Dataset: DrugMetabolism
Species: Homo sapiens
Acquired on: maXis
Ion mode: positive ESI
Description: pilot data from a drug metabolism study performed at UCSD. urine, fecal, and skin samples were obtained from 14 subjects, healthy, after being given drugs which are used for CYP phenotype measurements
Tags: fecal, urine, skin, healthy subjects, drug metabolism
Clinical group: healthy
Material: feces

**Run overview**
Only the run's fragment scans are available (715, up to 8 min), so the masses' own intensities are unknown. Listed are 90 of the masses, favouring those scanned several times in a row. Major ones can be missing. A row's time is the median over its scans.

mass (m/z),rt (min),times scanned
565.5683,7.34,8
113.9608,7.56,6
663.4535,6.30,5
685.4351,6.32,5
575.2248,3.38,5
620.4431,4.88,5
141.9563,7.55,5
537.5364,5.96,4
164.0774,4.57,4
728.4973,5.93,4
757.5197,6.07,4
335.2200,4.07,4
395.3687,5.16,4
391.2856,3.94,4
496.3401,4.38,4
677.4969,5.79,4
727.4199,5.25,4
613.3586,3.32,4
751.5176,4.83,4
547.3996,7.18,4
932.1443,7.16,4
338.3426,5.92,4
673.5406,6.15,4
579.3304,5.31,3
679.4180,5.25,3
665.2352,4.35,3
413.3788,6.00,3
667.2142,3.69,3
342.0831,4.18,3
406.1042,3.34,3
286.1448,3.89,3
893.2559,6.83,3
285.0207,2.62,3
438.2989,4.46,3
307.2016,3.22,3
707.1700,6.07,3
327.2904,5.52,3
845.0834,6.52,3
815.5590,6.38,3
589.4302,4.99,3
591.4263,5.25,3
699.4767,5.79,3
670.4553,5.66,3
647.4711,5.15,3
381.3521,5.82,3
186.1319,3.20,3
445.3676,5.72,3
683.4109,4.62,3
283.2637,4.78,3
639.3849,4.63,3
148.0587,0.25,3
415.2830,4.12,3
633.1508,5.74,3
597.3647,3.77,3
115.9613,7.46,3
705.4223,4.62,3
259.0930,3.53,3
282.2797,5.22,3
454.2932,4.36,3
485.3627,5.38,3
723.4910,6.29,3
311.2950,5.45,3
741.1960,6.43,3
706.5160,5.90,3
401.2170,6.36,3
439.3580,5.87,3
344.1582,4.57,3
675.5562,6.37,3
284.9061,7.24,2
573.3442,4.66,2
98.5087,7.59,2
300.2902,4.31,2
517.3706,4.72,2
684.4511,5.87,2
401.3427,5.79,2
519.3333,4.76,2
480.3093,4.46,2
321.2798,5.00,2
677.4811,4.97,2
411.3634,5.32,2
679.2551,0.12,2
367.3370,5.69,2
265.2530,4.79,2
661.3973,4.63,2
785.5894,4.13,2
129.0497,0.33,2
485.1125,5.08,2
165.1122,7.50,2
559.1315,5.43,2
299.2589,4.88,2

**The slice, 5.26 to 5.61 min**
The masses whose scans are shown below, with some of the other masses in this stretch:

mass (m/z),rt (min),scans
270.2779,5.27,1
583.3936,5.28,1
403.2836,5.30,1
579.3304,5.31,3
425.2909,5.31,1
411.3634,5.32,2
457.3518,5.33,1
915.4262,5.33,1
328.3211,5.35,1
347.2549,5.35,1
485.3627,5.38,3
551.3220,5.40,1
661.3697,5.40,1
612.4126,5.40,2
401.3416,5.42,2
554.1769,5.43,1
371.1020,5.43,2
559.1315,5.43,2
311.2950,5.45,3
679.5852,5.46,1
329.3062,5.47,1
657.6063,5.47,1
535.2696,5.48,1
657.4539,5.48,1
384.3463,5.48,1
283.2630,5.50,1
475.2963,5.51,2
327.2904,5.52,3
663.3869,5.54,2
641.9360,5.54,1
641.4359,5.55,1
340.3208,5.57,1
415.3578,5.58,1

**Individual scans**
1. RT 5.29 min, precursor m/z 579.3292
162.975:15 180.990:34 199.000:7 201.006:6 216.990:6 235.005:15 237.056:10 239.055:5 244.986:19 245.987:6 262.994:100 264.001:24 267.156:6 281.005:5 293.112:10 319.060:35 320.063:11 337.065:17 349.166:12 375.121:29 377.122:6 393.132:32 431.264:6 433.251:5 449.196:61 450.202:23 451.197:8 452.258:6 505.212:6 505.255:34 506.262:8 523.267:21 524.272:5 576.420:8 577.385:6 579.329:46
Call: Losses from the precursor: C4H8 to 523.267. C28H52O10P+; most likely C28H51O10P as [M+H]+. No structure assigned. This ion alone may not settle the call.

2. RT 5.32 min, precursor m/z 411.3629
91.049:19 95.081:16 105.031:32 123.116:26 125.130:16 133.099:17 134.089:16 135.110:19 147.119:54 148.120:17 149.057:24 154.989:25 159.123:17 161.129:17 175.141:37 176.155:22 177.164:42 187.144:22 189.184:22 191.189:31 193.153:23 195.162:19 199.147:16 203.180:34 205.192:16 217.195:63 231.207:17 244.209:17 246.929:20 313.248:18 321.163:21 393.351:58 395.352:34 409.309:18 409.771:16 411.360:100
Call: Losses from the precursor: H2O to 393.351. Best ion formula, uncertain: C29H47O+. Some main peaks are unassigned, so the spectrum may be mixed.

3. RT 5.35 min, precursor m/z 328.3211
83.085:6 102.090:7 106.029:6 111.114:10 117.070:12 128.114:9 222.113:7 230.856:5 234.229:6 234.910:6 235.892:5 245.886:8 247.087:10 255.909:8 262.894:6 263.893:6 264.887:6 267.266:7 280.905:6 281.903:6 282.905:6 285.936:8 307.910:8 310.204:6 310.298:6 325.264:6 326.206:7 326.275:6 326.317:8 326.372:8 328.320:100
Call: Best ion formula, uncertain: C20H42NO2+.

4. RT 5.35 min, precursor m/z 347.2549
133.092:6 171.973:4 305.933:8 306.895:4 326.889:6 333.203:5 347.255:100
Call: Best ion formula, uncertain: C20H36NaO3+. This ion alone may not settle the call.

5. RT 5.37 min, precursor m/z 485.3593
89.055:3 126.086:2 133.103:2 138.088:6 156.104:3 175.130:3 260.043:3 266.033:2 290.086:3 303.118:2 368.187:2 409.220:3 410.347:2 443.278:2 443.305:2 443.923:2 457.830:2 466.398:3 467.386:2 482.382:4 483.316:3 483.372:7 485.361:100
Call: Best ion formula, uncertain: C29H50NaO4+. This ion alone may not settle the call.

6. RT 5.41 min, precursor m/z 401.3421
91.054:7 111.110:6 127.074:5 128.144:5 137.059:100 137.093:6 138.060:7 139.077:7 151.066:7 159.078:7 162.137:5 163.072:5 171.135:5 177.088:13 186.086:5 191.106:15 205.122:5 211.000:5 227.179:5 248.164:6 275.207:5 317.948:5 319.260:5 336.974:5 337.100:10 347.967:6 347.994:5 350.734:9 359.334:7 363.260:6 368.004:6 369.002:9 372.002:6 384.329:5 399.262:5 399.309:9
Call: Best ion formula, uncertain: C27H45O2+.
Chance of each structure for C27H44O2 [M+H]+: CC(C)=CCCC(C)CCCC(C)CCCC1(C)CCc2cc(O)cc(C)c2O1 (0.05); CC(=CCCC(C)CCCC1(C)CCc2cc(O)cc(C)c2O1)CCCC(C)C (0.03); CC(=CCCC1(C)CCc2cc(O)cc(C)c2O1)CCCC(C)CCCC(C)C (0.03); other (0.89)

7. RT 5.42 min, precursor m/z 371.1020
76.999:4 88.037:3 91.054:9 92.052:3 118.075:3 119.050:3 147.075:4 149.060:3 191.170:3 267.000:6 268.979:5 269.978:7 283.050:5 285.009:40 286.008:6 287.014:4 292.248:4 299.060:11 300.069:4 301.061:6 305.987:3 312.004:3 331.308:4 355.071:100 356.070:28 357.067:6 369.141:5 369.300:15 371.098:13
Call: Likely siloxane background ion.

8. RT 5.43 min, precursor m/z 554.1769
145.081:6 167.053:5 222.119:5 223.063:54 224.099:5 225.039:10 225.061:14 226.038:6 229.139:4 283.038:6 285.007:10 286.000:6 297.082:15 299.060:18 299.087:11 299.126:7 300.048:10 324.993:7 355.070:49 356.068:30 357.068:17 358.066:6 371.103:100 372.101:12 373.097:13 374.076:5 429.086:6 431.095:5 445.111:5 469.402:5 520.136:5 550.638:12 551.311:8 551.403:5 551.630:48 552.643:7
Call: Likely siloxane background ion.

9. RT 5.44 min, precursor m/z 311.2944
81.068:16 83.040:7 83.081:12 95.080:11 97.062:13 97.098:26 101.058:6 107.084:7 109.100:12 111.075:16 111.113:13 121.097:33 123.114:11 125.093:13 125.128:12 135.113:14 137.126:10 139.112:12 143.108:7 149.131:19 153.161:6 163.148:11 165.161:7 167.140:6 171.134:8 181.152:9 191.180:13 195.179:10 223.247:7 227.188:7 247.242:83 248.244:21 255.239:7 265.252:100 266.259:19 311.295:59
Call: Losses from the precursor: C2H6O to 265.252. A weak lead: FA 18:1 ethyl ester, C20H38O2, [M+H]+. This scan alone may not settle the call.

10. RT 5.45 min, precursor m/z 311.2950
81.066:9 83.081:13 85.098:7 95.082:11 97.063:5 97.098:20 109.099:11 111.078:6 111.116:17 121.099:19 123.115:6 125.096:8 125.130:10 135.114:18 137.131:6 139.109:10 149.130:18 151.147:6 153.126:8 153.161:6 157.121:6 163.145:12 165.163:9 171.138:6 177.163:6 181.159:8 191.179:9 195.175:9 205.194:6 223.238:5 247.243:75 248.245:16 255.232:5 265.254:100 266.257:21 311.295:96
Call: C20H39O2+; most likely C20H38O2 as [M+H]+. No structure assigned.

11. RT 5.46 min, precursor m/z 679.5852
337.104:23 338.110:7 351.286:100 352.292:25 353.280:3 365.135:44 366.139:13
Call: Ion formula C40H80NaO6+; adduct and structure open.

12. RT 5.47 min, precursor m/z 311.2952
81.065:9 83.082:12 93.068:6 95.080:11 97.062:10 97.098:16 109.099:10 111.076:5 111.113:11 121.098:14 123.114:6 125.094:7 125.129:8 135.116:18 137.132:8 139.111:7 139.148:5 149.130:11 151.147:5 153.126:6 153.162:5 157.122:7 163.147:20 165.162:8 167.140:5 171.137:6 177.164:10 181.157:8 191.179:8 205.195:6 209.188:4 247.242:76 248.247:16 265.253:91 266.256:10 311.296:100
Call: C20H39O2+; most likely C20H38O2 as [M+H]+. No structure assigned.

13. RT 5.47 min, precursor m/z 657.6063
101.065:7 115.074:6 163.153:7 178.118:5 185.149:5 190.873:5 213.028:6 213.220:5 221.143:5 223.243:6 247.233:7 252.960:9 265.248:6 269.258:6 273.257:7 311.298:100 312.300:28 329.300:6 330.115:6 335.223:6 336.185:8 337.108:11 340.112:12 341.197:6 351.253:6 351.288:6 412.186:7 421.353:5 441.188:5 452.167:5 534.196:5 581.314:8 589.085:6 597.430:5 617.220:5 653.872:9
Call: Ion formula C40H81O6+; adduct and structure open. This scan alone may not settle the call.

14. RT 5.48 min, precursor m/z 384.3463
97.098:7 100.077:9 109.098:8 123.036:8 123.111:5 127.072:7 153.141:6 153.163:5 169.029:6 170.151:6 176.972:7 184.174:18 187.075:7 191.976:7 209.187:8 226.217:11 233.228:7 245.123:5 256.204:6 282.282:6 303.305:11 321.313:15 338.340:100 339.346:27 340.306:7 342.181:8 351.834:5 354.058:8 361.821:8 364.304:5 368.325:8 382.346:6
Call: Losses from the precursor: CH2O2 to 338.340. C23H46NO3+; most likely C23H45NO3 as [M+H]+. No structure assigned.

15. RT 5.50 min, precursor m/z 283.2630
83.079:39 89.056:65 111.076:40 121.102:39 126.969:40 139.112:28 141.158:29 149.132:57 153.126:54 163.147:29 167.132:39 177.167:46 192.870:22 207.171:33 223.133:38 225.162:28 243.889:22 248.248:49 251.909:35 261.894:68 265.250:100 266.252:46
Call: Losses from the precursor: H2O to 265.250. Best ion formula, uncertain: C18H35O2+. Some main peaks are unassigned, so the spectrum may be mixed.

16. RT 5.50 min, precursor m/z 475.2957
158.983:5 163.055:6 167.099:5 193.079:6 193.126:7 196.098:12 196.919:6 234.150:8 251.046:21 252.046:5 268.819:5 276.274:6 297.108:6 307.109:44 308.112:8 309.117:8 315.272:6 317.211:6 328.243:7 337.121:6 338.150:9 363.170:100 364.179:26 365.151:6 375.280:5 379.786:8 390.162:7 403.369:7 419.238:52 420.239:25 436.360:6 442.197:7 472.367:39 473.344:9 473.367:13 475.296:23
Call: Tentatively bis(2,4-ditert-butylphenyl) hydrogen phosphate, CC(C)(C)c1ccc(OP(=O)(O)Oc2ccc(C(C)(C)C)cc2C(C)(C)C)c(C(C)(C)C)c1 (C28H43O4P, [M+H]+). This scan alone may not settle the call.
Chance of each structure for C28H43O4P [M+H]+: bis(2,4-ditert-butylphenyl) hydrogen phosphate, CC(C)(C)c1ccc(OP(=O)(O)Oc2ccc(C(C)(C)C)cc2C(C)(C)C)c(C(C)(C)C)c1 (0.54); other (0.46)

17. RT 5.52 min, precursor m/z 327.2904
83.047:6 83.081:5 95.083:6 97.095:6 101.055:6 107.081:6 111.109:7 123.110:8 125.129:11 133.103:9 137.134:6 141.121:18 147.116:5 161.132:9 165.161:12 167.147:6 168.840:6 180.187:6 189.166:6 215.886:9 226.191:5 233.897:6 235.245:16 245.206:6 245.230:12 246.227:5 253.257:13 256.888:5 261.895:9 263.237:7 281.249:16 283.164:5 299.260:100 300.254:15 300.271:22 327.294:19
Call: Losses from the precursor: C2H4 to 299.260, C2H6O to 281.249. Best ion formula, uncertain: C20H39O3+. This scan alone may not settle the call.

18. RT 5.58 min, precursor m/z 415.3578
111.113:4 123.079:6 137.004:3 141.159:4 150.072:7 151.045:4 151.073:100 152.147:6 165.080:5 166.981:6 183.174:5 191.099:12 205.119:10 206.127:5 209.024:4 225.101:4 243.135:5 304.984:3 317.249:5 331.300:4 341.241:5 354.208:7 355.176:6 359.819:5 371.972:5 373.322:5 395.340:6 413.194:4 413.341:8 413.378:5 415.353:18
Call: Best ion formula, uncertain: C28H47O2+. This scan alone may not settle the call.
Chance of each structure for C28H46O2 [M+H]+: CC(C)=CCCC(C)CCCC(C)CCCC1(C)CCc2cc(O)c(C)c(C)c2O1 (0.10); CC(=CCCC1(C)CCc2cc(O)c(C)c(C)c2O1)CCCC(C)CCCC(C)C (0.10); CC(=CCCC(C)CCCC1(C)CCc2cc(O)c(C)c(C)c2O1)CCCC(C)C (0.08); CC(=CCCC(C)CCCC1(C)CCc2c(C)c(O)cc(C)c2O1)CCCC(C)C (0.06); CC(=CCCC1(C)CCc2c(C)c(O)cc(C)c2O1)CCCC(C)CCCC(C)C (0.05); other (0.61)

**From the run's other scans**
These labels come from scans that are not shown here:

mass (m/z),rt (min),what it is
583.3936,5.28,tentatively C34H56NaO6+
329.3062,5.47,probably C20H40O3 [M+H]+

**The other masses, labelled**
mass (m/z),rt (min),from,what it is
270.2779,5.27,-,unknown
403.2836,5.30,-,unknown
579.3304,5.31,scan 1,probably C28H51O10P [M+H]+
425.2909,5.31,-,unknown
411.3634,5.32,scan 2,tentatively C29H47O+ (the spectrum may be mixed)
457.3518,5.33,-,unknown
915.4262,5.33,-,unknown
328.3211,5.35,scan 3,tentatively C20H42NO2+
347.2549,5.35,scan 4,tentatively C20H36NaO3+
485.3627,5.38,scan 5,tentatively C29H50NaO4+
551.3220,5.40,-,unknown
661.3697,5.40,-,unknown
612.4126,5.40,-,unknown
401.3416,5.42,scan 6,tentatively C27H45O2+
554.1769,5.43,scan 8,probably a siloxane background ion
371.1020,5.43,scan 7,probably a siloxane background ion
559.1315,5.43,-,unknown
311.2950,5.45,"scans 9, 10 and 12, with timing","tentatively FA 18:1 ethyl ester, C20H38O2 [M+H]+, though it may just be [M+H-H2O]+ of the molecule that gives 329.3062 (C20H40O3)"
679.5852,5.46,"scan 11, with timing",probably [2M+Na]+ of the molecule that gives 329.3062 (C20H40O3)
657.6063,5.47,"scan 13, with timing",probably [2M+H]+ of the molecule that gives 329.3062 (C20H40O3)
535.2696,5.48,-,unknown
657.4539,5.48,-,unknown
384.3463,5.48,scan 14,probably C23H45NO3 [M+H]+
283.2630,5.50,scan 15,tentatively C18H35O2+ (the spectrum may be mixed)
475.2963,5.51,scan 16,"tentatively bis(2,4-ditert-butylphenyl) hydrogen phosphate, C28H43O4P [M+H]+, usually a lab contaminant"
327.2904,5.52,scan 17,tentatively C20H39O3+
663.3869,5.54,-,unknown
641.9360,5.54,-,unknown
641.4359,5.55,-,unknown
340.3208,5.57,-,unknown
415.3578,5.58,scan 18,tentatively C28H47O2+

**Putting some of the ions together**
- At 5.47 min, 3 masses probably come from one molecule, C20H40O3: 329.3062 [M+H]+, 657.6063 [2M+H]+ and 679.5852 [2M+Na]+.